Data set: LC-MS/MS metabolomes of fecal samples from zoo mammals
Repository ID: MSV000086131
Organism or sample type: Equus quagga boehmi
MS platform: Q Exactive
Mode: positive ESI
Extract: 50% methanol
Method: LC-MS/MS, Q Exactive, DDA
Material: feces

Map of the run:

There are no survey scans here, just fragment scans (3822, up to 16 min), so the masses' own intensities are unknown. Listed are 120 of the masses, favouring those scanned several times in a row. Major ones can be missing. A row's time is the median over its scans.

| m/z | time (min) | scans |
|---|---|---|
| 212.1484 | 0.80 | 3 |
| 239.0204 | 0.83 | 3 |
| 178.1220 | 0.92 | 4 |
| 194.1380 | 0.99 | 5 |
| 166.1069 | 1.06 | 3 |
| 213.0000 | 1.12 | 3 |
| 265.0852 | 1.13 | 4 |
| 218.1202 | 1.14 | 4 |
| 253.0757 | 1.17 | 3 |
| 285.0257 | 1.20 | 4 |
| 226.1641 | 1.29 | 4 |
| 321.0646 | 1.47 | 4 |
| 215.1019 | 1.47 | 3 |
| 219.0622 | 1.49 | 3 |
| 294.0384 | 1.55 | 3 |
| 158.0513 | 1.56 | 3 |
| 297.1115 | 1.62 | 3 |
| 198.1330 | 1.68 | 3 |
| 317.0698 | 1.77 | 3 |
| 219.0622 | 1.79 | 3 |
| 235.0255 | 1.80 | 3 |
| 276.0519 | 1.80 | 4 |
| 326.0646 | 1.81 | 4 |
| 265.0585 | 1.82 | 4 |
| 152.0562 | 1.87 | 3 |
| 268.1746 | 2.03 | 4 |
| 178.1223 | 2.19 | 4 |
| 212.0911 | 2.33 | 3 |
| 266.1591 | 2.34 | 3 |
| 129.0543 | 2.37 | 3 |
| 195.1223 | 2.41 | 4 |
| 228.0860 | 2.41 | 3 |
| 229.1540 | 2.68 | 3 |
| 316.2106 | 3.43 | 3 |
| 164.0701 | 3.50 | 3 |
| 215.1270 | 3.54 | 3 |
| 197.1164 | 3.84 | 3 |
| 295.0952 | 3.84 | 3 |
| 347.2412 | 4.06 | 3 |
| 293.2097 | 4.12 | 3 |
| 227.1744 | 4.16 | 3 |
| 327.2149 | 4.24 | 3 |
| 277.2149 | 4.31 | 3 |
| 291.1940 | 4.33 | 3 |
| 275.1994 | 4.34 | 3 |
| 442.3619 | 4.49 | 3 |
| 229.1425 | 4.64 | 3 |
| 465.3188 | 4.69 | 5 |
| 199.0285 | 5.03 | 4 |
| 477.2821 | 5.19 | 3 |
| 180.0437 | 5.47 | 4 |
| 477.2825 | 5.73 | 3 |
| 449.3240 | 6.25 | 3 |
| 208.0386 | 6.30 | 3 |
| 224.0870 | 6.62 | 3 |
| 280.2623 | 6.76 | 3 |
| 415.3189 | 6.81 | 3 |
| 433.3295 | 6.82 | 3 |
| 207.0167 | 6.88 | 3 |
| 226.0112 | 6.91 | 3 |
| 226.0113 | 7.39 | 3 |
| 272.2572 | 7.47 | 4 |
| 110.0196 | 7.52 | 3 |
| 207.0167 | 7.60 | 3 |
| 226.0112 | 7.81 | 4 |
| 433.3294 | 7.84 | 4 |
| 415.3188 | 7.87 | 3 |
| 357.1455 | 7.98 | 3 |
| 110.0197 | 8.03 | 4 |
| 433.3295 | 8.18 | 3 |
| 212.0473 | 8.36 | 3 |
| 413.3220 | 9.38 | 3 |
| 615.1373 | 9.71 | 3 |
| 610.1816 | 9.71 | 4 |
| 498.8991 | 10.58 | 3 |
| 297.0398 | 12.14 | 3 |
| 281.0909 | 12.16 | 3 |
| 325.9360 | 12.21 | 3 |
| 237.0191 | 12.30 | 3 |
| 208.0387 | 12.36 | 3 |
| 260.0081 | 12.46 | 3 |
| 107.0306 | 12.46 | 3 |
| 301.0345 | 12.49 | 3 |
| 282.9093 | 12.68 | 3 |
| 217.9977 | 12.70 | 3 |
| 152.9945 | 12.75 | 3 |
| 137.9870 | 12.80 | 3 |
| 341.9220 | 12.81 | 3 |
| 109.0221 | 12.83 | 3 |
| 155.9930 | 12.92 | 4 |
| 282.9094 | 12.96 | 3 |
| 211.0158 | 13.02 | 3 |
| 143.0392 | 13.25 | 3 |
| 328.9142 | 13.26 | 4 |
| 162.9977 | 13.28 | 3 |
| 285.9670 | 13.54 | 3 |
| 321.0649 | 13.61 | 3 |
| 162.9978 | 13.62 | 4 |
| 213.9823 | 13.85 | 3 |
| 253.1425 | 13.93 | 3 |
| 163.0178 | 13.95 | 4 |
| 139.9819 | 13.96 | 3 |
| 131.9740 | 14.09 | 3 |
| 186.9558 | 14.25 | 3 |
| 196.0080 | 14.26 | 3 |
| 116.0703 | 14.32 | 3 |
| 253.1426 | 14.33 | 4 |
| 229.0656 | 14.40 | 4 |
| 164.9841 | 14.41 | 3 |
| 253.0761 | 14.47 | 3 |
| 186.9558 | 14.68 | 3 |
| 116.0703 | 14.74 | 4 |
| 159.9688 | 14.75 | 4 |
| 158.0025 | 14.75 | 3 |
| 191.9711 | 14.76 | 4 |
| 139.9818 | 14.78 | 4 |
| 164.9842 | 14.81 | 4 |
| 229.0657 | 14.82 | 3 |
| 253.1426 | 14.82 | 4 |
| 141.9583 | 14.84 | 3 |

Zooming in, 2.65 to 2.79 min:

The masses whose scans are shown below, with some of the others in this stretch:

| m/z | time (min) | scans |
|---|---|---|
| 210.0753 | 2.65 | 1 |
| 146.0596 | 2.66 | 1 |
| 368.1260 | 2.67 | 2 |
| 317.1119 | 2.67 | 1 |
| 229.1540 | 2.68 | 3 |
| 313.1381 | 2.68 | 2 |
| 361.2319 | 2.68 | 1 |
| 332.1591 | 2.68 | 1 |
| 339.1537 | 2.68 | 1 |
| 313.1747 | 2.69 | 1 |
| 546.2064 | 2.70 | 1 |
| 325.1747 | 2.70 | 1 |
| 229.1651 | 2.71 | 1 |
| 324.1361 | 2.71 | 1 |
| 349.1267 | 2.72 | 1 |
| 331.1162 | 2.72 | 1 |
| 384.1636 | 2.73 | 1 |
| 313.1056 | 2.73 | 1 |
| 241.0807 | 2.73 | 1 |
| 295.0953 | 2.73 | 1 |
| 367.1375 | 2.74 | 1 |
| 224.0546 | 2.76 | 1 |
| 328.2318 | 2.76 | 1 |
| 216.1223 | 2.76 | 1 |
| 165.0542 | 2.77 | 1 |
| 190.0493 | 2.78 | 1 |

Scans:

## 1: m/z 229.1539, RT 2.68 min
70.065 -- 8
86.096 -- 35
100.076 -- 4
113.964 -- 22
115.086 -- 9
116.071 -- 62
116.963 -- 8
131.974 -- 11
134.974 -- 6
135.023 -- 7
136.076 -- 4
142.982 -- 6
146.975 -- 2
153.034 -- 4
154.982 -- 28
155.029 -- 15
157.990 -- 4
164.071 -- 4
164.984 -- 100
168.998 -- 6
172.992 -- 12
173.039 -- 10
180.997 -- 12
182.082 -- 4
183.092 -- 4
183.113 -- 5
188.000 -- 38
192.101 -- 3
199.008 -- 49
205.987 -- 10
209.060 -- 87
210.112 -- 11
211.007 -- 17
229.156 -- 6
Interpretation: Ion C11H21N2O3+, likely [M+H]+ of C11H20N2O3; structure open. Much of the strong signal is not assigned to this ion.

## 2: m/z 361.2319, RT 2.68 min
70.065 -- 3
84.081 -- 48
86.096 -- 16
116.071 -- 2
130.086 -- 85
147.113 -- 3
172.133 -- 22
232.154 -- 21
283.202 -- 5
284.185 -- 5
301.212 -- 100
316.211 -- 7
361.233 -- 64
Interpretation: Ion C17H33N2O6+, likely [M+H]+ of C17H32N2O6; structure open. Confidence 0.94. Likely class: Carboxylic acids and derivatives.
Peak formulas, by exact mass: 361.233: C17H33N2O6+ precursor; 316.211: C16H30NO5+; 301.212: C15H29N2O4+; 284.185: C15H26NO4+; 283.202: C15H27N2O3+; 232.154: C11H22NO4+; 172.133: C9H18NO2+; 130.086: C6H12NO2+; 86.096: C5H12N+; 84.081: C5H10N+

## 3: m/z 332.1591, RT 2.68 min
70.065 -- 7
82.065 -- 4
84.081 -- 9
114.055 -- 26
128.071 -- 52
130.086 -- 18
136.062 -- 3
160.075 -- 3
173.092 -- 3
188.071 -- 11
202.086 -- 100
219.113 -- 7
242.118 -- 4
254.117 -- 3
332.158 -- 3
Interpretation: Ion C17H22N3O4+, likely [M+H]+ of C17H21N3O4; structure open. Confidence 0.81.
Peak formulas, by exact mass: 332.158: C17H22N3O4+ precursor; 219.113: C12H15N2O2+; 202.086: C12H12NO2+; 188.071: C11H10NO2+; 130.086: C6H12NO2+; 128.071: C6H10NO2+; 114.055: C5H8NO2+; 84.081: C5H10N+; 70.065: C4H8N+

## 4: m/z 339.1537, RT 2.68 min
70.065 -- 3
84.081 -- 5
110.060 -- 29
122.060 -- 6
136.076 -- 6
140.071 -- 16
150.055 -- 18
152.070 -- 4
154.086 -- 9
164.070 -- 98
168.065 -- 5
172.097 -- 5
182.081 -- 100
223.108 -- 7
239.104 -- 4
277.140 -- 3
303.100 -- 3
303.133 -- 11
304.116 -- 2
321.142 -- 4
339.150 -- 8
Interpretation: Ion formula C16H23N2O6+; adduct and structure open. Confidence 0.97.
Peak formulas, by exact mass: 303.133: C16H19N2O4+; 223.108: C11H15N2O3+; 182.081: C9H12NO3+; 172.097: C8H14NO3+; 168.065: C8H10NO3+; 164.070: C9H10NO2+; 154.086: C8H12NO2+; 152.070: C8H10NO2+; 150.055: C8H8NO2+; 140.071: C7H10NO2+; 136.076: C8H10NO+; 122.060: C7H8NO+; 110.060: C6H8NO+; 84.081: C5H10N+

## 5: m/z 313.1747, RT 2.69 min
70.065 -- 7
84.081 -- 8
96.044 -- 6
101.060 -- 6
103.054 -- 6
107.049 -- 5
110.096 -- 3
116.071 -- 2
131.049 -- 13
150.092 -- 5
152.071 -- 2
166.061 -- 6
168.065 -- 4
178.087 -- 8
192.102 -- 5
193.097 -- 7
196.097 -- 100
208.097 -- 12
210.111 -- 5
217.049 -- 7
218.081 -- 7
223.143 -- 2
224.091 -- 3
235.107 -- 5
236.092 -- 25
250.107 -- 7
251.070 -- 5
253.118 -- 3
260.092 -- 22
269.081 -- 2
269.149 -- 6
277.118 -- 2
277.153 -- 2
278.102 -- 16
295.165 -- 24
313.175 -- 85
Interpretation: Ion formula probably C15H25N2O5+. Confidence 0.63.
Peak formulas, by exact mass: 313.175: C15H25N2O5+ precursor; 295.165: C15H23N2O4+; 269.149: C13H21N2O4+; 250.107: C13H16NO4+; 236.092: C12H14NO4+; 235.107: C12H15N2O3+; 218.081: C12H12NO3+; 210.111: C11H16NO3+; 208.097: C11H14NO3+; 196.097: C10H14NO3+; 193.097: C10H13N2O2+; 192.102: C11H14NO2+; 178.087: C10H12NO2+; 168.065: C8H10NO3+; 150.092: C9H12NO+; 131.049: C9H7O+; 107.049: C7H7O+; 103.054: C8H7+; 101.060: C5H9O2+; 96.044: C5H6NO+; 84.081: C5H10N+; 70.065: C4H8N+

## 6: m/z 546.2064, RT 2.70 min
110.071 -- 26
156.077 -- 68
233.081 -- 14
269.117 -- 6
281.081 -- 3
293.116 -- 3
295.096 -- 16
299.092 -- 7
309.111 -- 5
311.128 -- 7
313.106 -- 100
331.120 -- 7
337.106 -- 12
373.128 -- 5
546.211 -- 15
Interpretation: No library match. Tentative formulas, best first: C26H32N3O10+ 0.57. The first would be C26H31N3O10 as [M+H]+. Assuming C26H32N3O10+: assigned ions: 373.128 C20H21O7+, 337.106 C20H17O5+, 313.106 C18H17O5+, 311.128 C19H19O4+, 309.111 C19H17O4+, 299.092 C17H15O5+, 295.096 C18H15O4+, 269.117 C17H17O3+, 233.081 C13H13O4+, 156.077 C6H10N3O2+, 110.071 C5H8N3+.

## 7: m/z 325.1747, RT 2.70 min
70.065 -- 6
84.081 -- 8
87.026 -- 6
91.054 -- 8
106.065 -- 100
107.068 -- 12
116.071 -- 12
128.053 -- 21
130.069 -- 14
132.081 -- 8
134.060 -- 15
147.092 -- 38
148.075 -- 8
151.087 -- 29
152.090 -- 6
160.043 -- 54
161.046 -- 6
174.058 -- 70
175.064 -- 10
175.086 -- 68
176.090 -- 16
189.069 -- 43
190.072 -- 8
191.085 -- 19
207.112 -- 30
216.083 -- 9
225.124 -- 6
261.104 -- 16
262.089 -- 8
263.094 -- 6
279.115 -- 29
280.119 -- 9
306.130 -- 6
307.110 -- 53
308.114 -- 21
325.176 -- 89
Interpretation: Ion formula probably C16H25N2O5+. Another ion of the same compound would help confirm this.

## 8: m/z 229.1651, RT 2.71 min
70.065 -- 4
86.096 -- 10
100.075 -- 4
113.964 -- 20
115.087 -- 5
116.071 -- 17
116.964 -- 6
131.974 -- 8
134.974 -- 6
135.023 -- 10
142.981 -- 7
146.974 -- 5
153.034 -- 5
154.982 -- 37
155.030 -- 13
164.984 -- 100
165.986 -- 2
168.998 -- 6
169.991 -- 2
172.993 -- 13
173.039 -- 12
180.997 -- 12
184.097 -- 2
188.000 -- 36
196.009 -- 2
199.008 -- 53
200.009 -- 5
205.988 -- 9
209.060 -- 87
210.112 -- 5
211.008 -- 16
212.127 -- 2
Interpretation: Ion formula probably C10H21N4O2+. This spectrum alone may not be enough to confirm it. Much of the strong signal is not assigned to this ion.

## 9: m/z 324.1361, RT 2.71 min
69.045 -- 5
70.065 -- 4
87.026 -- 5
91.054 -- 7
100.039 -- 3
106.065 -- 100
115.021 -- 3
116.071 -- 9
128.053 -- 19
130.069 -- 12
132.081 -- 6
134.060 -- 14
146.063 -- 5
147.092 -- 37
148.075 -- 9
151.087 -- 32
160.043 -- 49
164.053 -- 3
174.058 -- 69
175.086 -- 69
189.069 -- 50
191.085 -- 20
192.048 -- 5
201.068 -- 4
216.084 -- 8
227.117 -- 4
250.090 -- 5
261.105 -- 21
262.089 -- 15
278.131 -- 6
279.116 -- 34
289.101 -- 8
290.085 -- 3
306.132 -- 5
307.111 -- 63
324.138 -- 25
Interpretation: Likely CC1(C)SC(CNC(=O)C(N)c2ccccc2)NC1C(=O)O (C15H21N3O3S, [M+H]+). Confidence 0.71. Likely class: Carboxylic acids and derivatives.
Peak formulas, by exact mass: 324.138: C15H22N3O3S+ precursor; 307.111: C15H19N2O3S+; 289.101: C15H17N2O2S+; 279.116: C14H19N2O2S+; 262.089: C14H16NO2S+; 261.105: C14H17N2OS+; 250.090: C13H16NO2S+; 216.084: C13H14NS+; 201.068: C8H13N2O2S+; 192.048: C10H10NOS+; 191.085: C7H15N2O2S+; 189.069: C7H13N2O2S+; 175.086: C10H11N2O+; 174.058: C7H12NO2S+; 160.043: C6H10NO2S+; 151.087: C8H11N2O+; 148.075: C9H10NO+; 147.092: C9H11N2+; 146.063: C6H12NOS+; 134.060: C8H8NO+; 132.081: C9H10N+; 130.069: C6H12NS+; 128.053: C6H10NS+; 116.071: C5H10NO2+; 106.065: C7H8N+; 91.054: C7H7+ benzyl/tropylium; 87.026: C4H7S+; 70.065: C4H8N+; 69.045: C3H5N2+
Chance of each structure for C15H21N3O3S [M+H]+: 0.71 CC1(C)SC(CNC(=O)C(N)c2ccccc2)NC1C(=O)O; 0.29 other

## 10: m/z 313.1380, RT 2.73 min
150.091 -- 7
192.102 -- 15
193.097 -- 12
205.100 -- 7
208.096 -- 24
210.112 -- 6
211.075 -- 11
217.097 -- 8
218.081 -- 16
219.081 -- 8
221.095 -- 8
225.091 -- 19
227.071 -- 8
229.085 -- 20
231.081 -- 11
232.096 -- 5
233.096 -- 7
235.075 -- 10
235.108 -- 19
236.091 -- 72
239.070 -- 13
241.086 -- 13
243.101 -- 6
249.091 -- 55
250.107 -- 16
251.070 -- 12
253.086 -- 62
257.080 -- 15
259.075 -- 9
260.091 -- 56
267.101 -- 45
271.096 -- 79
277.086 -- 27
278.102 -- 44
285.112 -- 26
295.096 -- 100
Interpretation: Ion formula C14H21N2O6+; adduct and structure open. This scan alone may not settle the call. Much of the strong signal is not assigned to this ion.

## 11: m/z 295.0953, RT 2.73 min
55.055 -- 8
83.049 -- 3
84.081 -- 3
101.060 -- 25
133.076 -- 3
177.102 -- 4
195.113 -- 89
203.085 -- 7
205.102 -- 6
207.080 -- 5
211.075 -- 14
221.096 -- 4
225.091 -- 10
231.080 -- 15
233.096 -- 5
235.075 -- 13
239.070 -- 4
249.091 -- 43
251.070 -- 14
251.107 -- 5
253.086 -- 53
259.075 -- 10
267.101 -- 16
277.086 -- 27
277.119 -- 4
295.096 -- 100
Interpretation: Ion formula C18H15O4+; adduct and structure open. Confidence 1.00.
Peak formulas, by exact mass: 295.096: C18H15O4+ precursor; 277.086: C18H13O3+; 267.101: C17H15O3+; 259.075: C18H11O2+; 253.086: C16H13O3+; 251.107: C17H15O2+; 251.070: C16H11O3+; 249.091: C17H13O2+; 239.070: C15H11O3+; 235.075: C16H11O2+; 233.096: C17H13O+; 231.080: C17H11O+; 225.091: C15H13O2+; 221.096: C16H13O+; 211.075: C14H11O2+; 207.080: C15H11O+; 205.102: C16H13+; 203.085: C16H11+; 55.055: C4H7+

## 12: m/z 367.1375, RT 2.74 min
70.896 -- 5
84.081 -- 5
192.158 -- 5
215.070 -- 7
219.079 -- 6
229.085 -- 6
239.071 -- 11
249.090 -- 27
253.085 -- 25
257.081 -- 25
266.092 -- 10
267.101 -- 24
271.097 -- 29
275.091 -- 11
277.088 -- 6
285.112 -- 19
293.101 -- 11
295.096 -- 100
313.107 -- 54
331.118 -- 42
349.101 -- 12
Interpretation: Ion C18H23O8+, likely [M+H]+ of C18H22O8; structure open. Confidence 0.98.
Peak formulas, by exact mass: 331.118: C18H19O6+; 313.107: C18H17O5+; 295.096: C18H15O4+; 285.112: C17H17O4+; 275.091: C15H15O5+; 271.097: C16H15O4+; 267.101: C17H15O3+; 257.081: C15H13O4+; 249.090: C17H13O2+; 239.071: C15H11O3+; 219.079: C16H11O+; 215.070: C13H11O3+
Chance of each structure for C18H22O8 [M+H]+: 0.06 3-[2,3,4-tris(2-carboxyethyl)phenyl]propanoic acid, O=C(O)CCc1ccc(CCC(=O)O)c(CCC(=O)O)c1CCC(=O)O; 0.04 OCc1c(-c2c(CO)c(CO)c(CO)c(CO)c2CO)ccc(O)c1O; 0.90 other

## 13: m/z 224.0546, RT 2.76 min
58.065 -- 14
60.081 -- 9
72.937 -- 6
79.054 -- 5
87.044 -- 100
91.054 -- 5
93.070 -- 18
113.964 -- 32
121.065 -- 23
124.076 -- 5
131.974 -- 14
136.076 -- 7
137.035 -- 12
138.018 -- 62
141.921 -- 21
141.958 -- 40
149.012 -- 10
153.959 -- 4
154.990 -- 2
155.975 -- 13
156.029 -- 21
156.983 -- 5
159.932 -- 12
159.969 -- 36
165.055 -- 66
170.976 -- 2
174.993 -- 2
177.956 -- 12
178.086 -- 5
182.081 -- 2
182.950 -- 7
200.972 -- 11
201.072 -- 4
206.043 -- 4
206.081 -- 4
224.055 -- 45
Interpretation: Ion formula C10H10NO5+; adduct and structure open. Another ion of the same compound would help confirm this. Confidence 0.92.
Peak formulas, by exact mass: 224.055: C10H10NO5+ precursor; 165.055: C9H9O3+; 156.029: C6H6NO4+; 138.018: C6H4NO3+; 136.076: C8H10NO+; 124.076: C7H10NO+; 121.065: C8H9O+; 93.070: C7H9+; 91.054: C7H7+; 87.044: C4H7O2+; 79.054: C6H7+

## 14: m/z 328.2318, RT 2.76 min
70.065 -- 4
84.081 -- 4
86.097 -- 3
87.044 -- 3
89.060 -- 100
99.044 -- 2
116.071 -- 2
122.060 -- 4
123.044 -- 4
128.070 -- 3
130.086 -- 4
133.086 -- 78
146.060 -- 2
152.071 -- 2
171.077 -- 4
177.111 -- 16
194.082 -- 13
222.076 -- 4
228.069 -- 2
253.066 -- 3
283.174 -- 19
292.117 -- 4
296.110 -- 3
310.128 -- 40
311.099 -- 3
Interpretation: Ion formula probably C14H34NO7+. Confidence 0.56.
Peak formulas, by exact mass: 177.111: C8H17O4+; 133.086: C6H13O3+; 89.060: C4H9O2+
Chance of each structure for C14H30O7 [M+NH4]+: 0.08 CCOCCOCCOCCOCCOCCOCCO; 0.04 CCC(O)COCCOCCOCCOCCOCCO; 0.88 other

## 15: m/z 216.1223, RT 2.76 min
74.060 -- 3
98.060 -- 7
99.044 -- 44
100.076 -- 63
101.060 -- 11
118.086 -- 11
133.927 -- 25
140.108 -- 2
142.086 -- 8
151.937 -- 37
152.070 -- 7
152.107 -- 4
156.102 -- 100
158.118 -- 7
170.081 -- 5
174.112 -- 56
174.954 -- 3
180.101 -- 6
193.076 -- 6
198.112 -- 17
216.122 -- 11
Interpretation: Ion C10H18NO4+, likely [M+H]+ of C10H17NO4; structure open. Confidence 0.86.
Peak formulas, by exact mass: 216.122: C10H18NO4+ precursor; 198.112: C10H16NO3+; 180.101: C10H14NO2+; 174.112: C8H16NO3+; 170.081: C8H12NO3+; 158.118: C8H16NO2+; 156.102: C8H14NO2+; 152.107: C9H14NO+; 152.070: C8H10NO2+; 142.086: C7H12NO2+; 118.086: C5H12NO2+; 101.060: C5H9O2+; 100.076: C5H10NO+; 99.044: C5H7O2+; 98.060: C5H8NO+
Chance of each structure for C10H17NO4 [M+H]+: 0.27 3-methyl-2-(4-oxopentanoylamino)butanoic acid, CC(=O)CCC(=O)NC(C(=O)O)C(C)C; 0.03 CC(=O)CCC(=O)NCCCCC(=O)O (in silico); 0.70 other

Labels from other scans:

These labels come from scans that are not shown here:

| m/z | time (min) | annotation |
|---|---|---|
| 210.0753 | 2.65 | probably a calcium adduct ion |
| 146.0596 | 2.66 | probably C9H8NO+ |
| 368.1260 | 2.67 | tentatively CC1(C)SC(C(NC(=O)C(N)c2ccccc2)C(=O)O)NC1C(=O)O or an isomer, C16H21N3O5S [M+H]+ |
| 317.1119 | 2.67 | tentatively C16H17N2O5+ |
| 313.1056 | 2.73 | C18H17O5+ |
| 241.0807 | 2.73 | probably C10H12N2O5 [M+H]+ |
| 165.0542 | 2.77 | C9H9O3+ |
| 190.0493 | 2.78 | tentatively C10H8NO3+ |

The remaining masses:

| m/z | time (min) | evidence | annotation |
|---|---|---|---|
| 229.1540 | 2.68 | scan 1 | probably C11H20N2O3 [M+H]+ (the spectrum may be mixed) |
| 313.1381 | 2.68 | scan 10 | probably C14H21N2O6+ (the spectrum may be mixed) |
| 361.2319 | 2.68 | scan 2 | probably C17H32N2O6 [M+H]+ |
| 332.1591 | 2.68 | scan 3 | probably C17H21N3O4 [M+H]+ |
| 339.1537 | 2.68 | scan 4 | C16H23N2O6+ |
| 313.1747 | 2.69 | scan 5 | tentatively C15H25N2O5+ |
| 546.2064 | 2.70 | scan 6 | not assigned |
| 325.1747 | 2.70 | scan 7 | tentatively C16H25N2O5+ |
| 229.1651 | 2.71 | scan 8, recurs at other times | tentatively C10H21N4O2+ (the spectrum may be mixed) (perhaps background, or a peak's tail) |
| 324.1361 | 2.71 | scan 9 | likely CC1(C)SC(CNC(=O)C(N)c2ccccc2)NC1C(=O)O, C15H21N3O3S [M+H]+ |
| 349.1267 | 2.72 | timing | probably [M+H-H2O]+ of the molecule that gives 367.1375 (C18H22O8) |
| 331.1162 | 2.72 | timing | probably [M+H-2H2O]+ of the molecule that gives 367.1375 (C18H22O8) |
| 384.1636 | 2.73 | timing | probably [M+NH4]+ of the molecule that gives 367.1375 (C18H22O8) |
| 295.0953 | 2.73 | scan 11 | C18H15O4+ |
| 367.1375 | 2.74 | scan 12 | probably C18H22O8 [M+H]+ |
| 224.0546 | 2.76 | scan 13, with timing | probably [M+H-NH3]+ of the molecule that gives 241.0807 (C10H12N2O5) |
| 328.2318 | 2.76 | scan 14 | tentatively C14H34NO7+ |
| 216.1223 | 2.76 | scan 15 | probably C10H17NO4 [M+H]+ |

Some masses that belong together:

- At 2.73 min, 2 masses probably come from one molecule, C10H12N2O5: 241.0807 [M+H]+ and 224.0546 [M+H-NH3]+.
- At 2.74 min, 4 masses probably come from one molecule, C18H22O8: 367.1375 [M+H]+, 384.1636 [M+NH4]+, 349.1267 [M+H-H2O]+ and 331.1162 [M+H-2H2O]+.